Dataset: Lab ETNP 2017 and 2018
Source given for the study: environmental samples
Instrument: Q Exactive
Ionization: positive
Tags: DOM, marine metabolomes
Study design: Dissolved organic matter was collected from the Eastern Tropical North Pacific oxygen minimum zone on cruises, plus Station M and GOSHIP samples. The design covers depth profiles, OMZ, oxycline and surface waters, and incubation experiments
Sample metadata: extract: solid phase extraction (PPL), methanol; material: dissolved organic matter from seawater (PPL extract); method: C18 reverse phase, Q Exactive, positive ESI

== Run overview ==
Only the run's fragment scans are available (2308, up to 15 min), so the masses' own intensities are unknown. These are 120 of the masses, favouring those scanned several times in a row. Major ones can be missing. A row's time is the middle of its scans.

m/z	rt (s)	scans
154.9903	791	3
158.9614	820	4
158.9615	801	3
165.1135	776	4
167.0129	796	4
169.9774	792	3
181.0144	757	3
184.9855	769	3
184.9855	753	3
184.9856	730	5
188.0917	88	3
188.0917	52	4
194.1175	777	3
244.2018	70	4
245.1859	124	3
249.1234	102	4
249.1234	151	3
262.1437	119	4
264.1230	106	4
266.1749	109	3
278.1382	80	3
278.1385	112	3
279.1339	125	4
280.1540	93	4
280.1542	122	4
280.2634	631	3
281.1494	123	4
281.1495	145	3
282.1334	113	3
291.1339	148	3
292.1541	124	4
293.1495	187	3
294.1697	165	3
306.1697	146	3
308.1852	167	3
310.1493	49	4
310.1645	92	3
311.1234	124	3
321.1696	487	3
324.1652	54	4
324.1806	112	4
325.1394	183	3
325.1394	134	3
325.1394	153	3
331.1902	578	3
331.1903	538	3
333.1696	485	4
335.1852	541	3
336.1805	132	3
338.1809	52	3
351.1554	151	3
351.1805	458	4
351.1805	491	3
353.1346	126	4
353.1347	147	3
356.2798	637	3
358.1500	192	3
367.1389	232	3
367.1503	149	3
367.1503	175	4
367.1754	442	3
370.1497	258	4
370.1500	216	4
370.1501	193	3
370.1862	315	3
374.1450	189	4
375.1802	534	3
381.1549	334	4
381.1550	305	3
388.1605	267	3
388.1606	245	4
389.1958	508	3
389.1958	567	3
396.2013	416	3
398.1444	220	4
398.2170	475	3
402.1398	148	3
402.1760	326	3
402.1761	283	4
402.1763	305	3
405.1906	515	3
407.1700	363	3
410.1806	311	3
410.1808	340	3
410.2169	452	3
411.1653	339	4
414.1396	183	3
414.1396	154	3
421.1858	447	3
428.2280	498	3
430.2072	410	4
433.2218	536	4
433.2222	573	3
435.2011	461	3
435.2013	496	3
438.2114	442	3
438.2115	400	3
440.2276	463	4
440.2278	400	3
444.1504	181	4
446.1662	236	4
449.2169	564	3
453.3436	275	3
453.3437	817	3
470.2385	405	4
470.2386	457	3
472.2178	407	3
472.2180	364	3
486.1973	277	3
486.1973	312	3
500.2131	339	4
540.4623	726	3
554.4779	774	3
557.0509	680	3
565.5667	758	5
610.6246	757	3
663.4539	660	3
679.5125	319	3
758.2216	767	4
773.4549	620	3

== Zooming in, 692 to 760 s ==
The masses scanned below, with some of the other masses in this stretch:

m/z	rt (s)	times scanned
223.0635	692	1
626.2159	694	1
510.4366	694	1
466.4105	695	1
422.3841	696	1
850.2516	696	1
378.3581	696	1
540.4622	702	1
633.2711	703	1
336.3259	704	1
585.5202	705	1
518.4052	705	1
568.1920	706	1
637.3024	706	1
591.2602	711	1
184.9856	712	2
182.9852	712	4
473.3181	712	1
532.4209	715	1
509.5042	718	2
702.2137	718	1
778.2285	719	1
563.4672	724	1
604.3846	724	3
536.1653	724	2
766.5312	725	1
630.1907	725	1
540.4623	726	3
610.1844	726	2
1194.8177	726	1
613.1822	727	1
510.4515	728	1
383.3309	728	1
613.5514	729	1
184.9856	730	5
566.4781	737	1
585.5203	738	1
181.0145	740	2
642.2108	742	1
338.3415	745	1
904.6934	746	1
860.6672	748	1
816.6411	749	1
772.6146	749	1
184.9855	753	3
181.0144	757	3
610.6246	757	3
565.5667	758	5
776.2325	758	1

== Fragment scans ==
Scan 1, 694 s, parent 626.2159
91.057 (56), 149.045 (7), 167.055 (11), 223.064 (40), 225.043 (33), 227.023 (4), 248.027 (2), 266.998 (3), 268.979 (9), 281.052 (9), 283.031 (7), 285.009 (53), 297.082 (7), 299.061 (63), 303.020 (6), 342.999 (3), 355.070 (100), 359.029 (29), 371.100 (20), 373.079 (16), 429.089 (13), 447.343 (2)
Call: Reads as siloxane background ion.

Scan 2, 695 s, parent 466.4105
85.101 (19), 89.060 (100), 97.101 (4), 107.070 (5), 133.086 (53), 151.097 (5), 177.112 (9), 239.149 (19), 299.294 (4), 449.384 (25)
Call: [M+NH4]+ of C25H52O6; a weak lead is CCCCCCCCCCCCCCCOCCOCCOCCOCCOCCO or something close to it.

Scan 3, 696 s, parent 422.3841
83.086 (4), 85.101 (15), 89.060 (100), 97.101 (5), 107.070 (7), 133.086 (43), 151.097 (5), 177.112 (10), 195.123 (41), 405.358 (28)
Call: Assigned ions: 405.358 C23H49O5+, 195.123 C8H19O5+. [M+NH4]+ of C23H48O5; a weak lead is 2-[2-[2-(2-pentadecoxyethoxy)ethoxy]ethoxy]ethanol, CCCCCCCCCCCCCCCOCCOCCOCCOCCO or something close to it. Likely class: Organooxygen compounds.

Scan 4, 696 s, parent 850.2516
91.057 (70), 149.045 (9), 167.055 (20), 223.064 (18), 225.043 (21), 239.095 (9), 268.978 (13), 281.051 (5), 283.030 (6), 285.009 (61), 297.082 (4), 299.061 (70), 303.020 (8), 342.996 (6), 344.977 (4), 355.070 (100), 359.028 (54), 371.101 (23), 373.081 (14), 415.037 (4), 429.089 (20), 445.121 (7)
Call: Reads as siloxane background ion.

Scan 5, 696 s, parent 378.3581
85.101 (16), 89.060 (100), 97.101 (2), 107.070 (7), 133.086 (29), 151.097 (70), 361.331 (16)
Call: [M+NH4]+ of C21H44O4; a weak lead is 2-[2-(2-pentadecoxyethoxy)ethoxy]ethanol, CCCCCCCCCCCCCCCOCCOCCOCCO or something close to it. Likely class: Organooxygen compounds.

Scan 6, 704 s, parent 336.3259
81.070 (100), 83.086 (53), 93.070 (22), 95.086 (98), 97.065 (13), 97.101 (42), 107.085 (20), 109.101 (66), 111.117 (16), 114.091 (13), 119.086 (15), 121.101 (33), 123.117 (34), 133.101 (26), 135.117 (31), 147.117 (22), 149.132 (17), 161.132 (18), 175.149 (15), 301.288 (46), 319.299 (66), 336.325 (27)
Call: C22H42NO+; most likely C22H41NO as [M+H]+. No structure assigned.

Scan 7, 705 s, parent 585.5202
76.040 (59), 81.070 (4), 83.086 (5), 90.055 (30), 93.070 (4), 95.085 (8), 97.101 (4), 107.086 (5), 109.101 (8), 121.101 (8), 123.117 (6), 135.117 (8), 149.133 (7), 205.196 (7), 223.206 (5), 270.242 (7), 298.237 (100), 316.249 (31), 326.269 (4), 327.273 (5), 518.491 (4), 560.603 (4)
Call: Best ion formula, uncertain: C34H69N2O5+. Another ion of the same compound would help confirm this.

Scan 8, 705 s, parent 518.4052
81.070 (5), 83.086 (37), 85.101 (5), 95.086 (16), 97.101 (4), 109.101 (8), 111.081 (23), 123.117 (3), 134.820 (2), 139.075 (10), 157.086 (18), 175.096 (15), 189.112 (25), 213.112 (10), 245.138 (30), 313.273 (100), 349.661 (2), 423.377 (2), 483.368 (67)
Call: Assigned ions: 483.368 C28H51O6+, 313.273 C19H37O3+, 245.138 C12H21O5+, 83.086 C6H11+. Best ion formula, uncertain: C28H56NO7+.

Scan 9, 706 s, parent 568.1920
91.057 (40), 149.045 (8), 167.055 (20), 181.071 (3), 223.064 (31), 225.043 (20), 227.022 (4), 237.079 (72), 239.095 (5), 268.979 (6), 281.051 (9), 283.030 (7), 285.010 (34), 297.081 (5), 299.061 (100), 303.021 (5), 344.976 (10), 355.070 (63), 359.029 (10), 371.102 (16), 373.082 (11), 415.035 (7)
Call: Reads as siloxane background ion.

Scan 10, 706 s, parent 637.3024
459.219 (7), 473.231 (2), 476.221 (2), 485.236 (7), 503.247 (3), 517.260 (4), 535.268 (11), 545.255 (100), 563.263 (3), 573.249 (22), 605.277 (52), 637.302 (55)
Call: C37H41N4O6+; most likely C37H40N4O6 as [M+H]+. No structure assigned. Likely class: Tetrapyrroles and derivatives.
Possible structures for C37H40N4O6 [M+H]+ (probability):
C=Cc1c(C)c2cc3nc(c(CC(=O)OC)c4nc(cc5[nH]c(cc1[nH]2)c(C)c5CC)C(C)=C4C(=O)OC)C(=CCC(=O)OC)C3C 26%
C=Cc1c(C)c2cc3nc(c(CCC(=O)OC)c4nc(cc5[nH]c(cc1[nH]2)c(C)c5CC)C(C)=C4C(=O)OC)C(CCC(=O)O)=C3C 3%
not listed 71%

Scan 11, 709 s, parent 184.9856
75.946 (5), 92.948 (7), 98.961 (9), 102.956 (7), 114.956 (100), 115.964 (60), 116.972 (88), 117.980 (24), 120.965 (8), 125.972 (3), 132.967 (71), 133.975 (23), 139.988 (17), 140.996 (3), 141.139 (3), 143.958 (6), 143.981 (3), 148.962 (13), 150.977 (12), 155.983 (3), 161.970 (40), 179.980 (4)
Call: Reads as inorganic or metal-containing ion.

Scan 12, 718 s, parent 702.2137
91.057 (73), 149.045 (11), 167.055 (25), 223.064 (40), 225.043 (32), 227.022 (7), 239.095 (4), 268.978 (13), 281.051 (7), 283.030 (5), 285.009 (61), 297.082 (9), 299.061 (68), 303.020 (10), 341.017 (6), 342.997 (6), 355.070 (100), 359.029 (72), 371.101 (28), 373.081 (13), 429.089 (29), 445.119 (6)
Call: Reads as siloxane background ion.

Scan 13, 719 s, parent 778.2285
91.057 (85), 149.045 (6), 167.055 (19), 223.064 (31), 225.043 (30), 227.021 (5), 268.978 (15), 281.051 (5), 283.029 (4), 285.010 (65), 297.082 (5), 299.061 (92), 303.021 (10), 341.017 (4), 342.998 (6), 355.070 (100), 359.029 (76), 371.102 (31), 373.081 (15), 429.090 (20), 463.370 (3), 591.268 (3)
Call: Reads as siloxane background ion.

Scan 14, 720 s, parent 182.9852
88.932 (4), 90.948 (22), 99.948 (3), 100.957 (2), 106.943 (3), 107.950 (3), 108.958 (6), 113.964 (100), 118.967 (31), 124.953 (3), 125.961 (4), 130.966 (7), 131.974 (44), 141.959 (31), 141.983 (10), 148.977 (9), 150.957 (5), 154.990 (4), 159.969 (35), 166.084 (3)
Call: Probably not a sample metabolite as such: iron adduct ion, FeC5H7N2O2+.

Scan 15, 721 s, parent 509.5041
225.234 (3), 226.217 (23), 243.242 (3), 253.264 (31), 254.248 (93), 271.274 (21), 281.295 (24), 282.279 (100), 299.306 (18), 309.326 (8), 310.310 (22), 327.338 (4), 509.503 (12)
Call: Fragments: 282.279 C18H36NO+, 254.248 C16H32NO+, 253.264 C16H33N2+. [M+H]+ of C32H64N2O2; probably N-[2-(tetradecanoylamino)ethyl]hexadecanamide, CCCCCCCCCCCCCCCC(=O)NCCNC(=O)CCCCCCCCCCCCC or a near isomer. Likely class: Fatty Acyls.

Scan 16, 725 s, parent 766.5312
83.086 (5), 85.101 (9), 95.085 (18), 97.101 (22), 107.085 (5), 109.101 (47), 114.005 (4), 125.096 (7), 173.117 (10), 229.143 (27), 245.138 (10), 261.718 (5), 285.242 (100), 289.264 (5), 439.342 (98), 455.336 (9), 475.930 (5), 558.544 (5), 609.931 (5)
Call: Fragment formulas: 439.342 C26H47O5+, 285.242 C17H33O3+. C39H76NO13+; most likely C39H72O13 as [M+NH4]+. No structure assigned.

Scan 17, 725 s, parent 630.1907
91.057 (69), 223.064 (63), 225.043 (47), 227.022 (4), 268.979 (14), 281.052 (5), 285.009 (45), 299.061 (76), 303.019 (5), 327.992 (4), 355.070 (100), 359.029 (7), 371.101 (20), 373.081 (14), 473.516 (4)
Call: Reads as siloxane background ion.

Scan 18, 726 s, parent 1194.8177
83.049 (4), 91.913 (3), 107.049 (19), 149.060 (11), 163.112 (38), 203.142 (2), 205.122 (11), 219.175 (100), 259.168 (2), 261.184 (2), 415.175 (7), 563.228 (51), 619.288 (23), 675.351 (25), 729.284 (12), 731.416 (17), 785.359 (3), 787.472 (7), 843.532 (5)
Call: [M+NH4]+ of C73H108O12, probably Antioxidant 1010, CC(C)(C)c1cc(CCC(=O)OCC(COC(=O)CCc2cc(C(C)(C)C)c(O)c(C(C)(C)C)c2)(COC(=O)CCc2cc(C(C)(C)C)c(O)c(C(C)(C)C)c2)COC(=O)CCc2cc(C(C)(C)C)c(O)c(C(C)(C)C)c2)cc(C(C)(C)C)c1O.
Possible structures for C73H108O12 [M+NH4]+ (probability):
Antioxidant 1010, CC(C)(C)c1cc(CCC(=O)OCC(COC(=O)CCc2cc(C(C)(C)C)c(O)c(C(C)(C)C)c2)(COC(=O)CCc2cc(C(C)(C)C)c(O)c(C(C)(C)C)c2)COC(=O)CCc2cc(C(C)(C)C)c(O)c(C(C)(C)C)c2)cc(C(C)(C)C)c1O 85%
not listed 15%

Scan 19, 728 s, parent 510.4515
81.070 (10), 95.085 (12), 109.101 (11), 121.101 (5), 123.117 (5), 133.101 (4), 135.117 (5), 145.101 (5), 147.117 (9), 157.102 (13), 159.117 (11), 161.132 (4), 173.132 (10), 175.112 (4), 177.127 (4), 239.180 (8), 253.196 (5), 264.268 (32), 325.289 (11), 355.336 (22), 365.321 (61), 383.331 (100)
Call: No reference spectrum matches. Formula candidates: C31H60NO4+ 0.14. Fragments with one fitting formula: 173.132 C13H17+, 159.117 C12H15+, 157.102 C12H13+, 109.101 C8H13+, 95.085 C7H11+.

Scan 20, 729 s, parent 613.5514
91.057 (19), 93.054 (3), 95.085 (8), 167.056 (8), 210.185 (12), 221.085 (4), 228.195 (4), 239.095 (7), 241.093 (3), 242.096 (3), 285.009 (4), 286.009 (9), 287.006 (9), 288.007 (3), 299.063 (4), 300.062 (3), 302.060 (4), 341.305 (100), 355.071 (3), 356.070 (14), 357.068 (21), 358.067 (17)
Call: C36H73N2O5+; most likely C36H69NO5 as [M+NH4]+. No structure assigned. Likely class: Carboxylic acids and derivatives. A better scan would help confirm this.

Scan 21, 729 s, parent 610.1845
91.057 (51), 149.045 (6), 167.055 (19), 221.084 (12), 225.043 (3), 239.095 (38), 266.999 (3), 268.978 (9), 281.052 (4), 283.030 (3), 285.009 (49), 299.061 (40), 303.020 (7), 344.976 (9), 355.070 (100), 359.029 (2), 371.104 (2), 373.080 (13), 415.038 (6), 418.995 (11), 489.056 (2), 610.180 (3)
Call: Reads as siloxane background ion.

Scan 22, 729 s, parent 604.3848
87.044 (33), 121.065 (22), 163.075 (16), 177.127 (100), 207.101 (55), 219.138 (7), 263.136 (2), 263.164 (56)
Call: Fragments: 263.164 C16H23O3+, 207.101 C12H15O3+, 177.127 C12H17O+, 163.075 C10H11O2+, 121.065 C8H9O+, 87.044 C4H7O2+. [M+NH4]+ of C34H50O8, probably Cc1cc(CCC(=O)OCCOCCOCCOC(=O)CCc2cc(C)c(O)c(C(C)(C)C)c2)cc(C(C)(C)C)c1O. Likely class: Benzene and substituted derivatives.
Possible structures for C34H50O8 [M+NH4]+ (probability):
Cc1cc(CCC(=O)OCCOCCOCCOC(=O)CCc2cc(C)c(O)c(C(C)(C)C)c2)cc(C(C)(C)C)c1O 85%
not listed 15%

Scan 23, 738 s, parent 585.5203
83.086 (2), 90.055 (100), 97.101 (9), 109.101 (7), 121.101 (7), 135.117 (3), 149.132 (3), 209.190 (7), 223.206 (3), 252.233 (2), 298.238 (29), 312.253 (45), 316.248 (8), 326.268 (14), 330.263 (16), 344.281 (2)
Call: [M+NH4]+ of C34H65NO5; a weak lead is CCCCCCCCCCCCCC(CC(=O)NCC(=O)O)OC(=O)CCCCCCCCCCCCC(C)C or something close to it. Likely class: Carboxylic acids and derivatives.

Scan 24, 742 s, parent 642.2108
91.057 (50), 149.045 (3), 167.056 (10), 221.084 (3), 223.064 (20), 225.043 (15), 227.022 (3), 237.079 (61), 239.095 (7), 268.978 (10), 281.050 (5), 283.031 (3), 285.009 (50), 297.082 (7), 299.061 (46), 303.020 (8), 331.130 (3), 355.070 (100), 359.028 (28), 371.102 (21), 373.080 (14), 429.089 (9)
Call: Reads as siloxane background ion.

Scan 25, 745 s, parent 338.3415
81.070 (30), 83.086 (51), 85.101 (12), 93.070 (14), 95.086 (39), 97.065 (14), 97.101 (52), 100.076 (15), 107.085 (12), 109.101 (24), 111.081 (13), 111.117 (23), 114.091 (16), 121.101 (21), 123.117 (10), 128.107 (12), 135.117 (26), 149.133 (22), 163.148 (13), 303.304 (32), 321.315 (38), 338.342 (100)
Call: Assigned product ions: 321.315 C22H41O+, 303.304 C22H39+, 97.101 C7H13+, 95.086 C7H11+, 83.086 C6H11+, 81.070 C6H9+. C22H44NO+; most likely C22H43NO as [M+H]+. No structure assigned. Likely class: Fatty Acyls.

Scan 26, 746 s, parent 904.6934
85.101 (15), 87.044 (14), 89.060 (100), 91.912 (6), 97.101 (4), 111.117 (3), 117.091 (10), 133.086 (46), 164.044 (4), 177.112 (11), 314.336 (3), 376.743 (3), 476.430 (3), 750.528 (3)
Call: C46H98NO15+; most likely C46H94O15 as [M+NH4]+. No structure assigned. Likely class: Organooxygen compounds.
Possible structures for C46H94O15 [M+NH4]+ (probability):
CCCCCCCCCCCCCCCCCCOCCOCCOCCOCCOCCOCCOCCOCCOCCOCCOCCOCCOCCOCCO 48%
not listed 52%

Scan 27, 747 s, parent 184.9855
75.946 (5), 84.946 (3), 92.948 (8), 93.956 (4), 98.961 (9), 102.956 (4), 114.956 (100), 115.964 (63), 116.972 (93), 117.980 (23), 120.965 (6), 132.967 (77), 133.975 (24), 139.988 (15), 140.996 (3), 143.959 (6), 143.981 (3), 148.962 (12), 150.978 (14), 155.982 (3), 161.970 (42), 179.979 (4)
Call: Reads as inorganic or metal-containing ion.

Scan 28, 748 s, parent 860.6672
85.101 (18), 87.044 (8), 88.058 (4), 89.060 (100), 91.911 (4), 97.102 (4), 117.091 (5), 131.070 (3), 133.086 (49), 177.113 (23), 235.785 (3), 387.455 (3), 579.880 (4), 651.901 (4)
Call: Fragment formulas: 177.113 C8H17O4+, 133.086 C6H13O3+, 117.091 C6H13O2+, 89.060 C4H9O2+, 87.044 C4H7O2+, 85.101 C6H13+. [M+NH4]+ of C44H90O14; a weak lead is CCCCCCCCCCCCCCCCCCOCCOCCOCCOCCOCCOCCOCCOCCOCCOCCOCCOCCOCCO or something close to it. Likely class: Organooxygen compounds.

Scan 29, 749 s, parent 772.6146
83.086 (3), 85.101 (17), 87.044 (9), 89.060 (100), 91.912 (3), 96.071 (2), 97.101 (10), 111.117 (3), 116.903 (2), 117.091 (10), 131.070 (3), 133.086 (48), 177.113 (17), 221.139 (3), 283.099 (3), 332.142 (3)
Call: [M+NH4]+ of C40H82O12; probably CCCCCCCCCCCCCCCCCCOCCOCCOCCOCCOCCOCCOCCOCCOCCOCCOCCO or a near isomer.

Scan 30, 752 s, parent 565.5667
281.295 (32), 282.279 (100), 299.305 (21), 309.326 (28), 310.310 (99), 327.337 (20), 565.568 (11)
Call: [M+H]+ of C36H72N2O2; probably N-[2-(hexadecanoylamino)ethyl]octadecanamide, CCCCCCCCCCCCCCCCCC(=O)NCCNC(=O)CCCCCCCCCCCCCCC or a near isomer. Likely class: Fatty Acyls.

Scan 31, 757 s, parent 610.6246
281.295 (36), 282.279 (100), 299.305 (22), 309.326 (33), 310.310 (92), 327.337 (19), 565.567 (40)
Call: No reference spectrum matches. Formula candidates: C38H80N3O2+ 0.80. The first would be C38H79N3O2 as [M+H]+. Neutral losses: C2H7N to 565.567.

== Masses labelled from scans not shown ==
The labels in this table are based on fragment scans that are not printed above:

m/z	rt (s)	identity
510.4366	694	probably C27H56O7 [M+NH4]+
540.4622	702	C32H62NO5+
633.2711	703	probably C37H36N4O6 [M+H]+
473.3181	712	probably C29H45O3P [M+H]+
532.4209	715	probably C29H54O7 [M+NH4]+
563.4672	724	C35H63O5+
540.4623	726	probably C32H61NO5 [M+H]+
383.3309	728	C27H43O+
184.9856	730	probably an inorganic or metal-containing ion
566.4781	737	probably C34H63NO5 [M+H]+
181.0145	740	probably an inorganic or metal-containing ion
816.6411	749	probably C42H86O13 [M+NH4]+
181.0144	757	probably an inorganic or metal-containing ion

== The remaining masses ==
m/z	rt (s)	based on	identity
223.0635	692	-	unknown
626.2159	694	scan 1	probably a siloxane background ion
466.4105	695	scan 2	tentatively CCCCCCCCCCCCCCCOCCOCCOCCOCCOCCO or an isomer, C25H52O6 [M+NH4]+, usually a lab contaminant
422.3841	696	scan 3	tentatively 2-[2-[2-(2-pentadecoxyethoxy)ethoxy]ethoxy]ethanol or an isomer, C23H48O5 [M+NH4]+, usually a lab contaminant
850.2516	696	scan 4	probably a siloxane background ion
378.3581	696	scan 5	tentatively 2-[2-(2-pentadecoxyethoxy)ethoxy]ethanol or an isomer, C21H44O4 [M+NH4]+, usually a lab contaminant
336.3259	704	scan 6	probably C22H41NO [M+H]+
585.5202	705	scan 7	tentatively C34H69N2O5+
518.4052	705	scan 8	tentatively C28H56NO7+
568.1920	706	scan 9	probably a siloxane background ion
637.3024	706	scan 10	probably C37H40N4O6 [M+H]+
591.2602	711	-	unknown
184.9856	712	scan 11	probably an inorganic or metal-containing ion
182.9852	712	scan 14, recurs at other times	probably an iron adduct ion (perhaps background, or a peak's tail)
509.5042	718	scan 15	likely N-[2-(tetradecanoylamino)ethyl]hexadecanamide or an isomer, C32H64N2O2 [M+H]+, usually a lab contaminant
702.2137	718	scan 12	probably a siloxane background ion
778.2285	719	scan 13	probably a siloxane background ion
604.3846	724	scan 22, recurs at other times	likely Cc1cc(CCC(=O)OCCOCCOCCOC(=O)CCc2cc(C)c(O)c(C(C)(C)C)c2)cc(C(C)(C)C)c1O, C34H50O8 [M+NH4]+, usually a lab contaminant (perhaps background, or a peak's tail)
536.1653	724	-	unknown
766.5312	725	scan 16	probably C39H72O13 [M+NH4]+
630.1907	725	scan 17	probably a siloxane background ion
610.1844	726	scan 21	probably a siloxane background ion
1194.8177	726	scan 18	likely Antioxidant 1010, C73H108O12 [M+NH4]+, usually a lab contaminant
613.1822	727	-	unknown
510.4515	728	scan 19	unknown
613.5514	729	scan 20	probably C36H69NO5 [M+NH4]+
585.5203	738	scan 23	tentatively CCCCCCCCCCCCCC(CC(=O)NCC(=O)O)OC(=O)CCCCCCCCCCCCC(C)C or an isomer, C34H65NO5 [M+NH4]+
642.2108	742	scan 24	probably a siloxane background ion
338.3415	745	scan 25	probably C22H43NO [M+H]+
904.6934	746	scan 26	probably C46H94O15 [M+NH4]+
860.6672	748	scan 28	tentatively CCCCCCCCCCCCCCCCCCOCCOCCOCCOCCOCCOCCOCCOCCOCCOCCOCCOCCOCCO or an isomer, C44H90O14 [M+NH4]+, usually a lab contaminant
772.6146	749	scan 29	likely CCCCCCCCCCCCCCCCCCOCCOCCOCCOCCOCCOCCOCCOCCOCCOCCOCCO or an isomer, C40H82O12 [M+NH4]+, usually a lab contaminant
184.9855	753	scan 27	probably an inorganic or metal-containing ion
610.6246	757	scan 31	unknown
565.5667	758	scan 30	likely N-[2-(hexadecanoylamino)ethyl]octadecanamide or an isomer, C36H72N2O2 [M+H]+, usually a lab contaminant
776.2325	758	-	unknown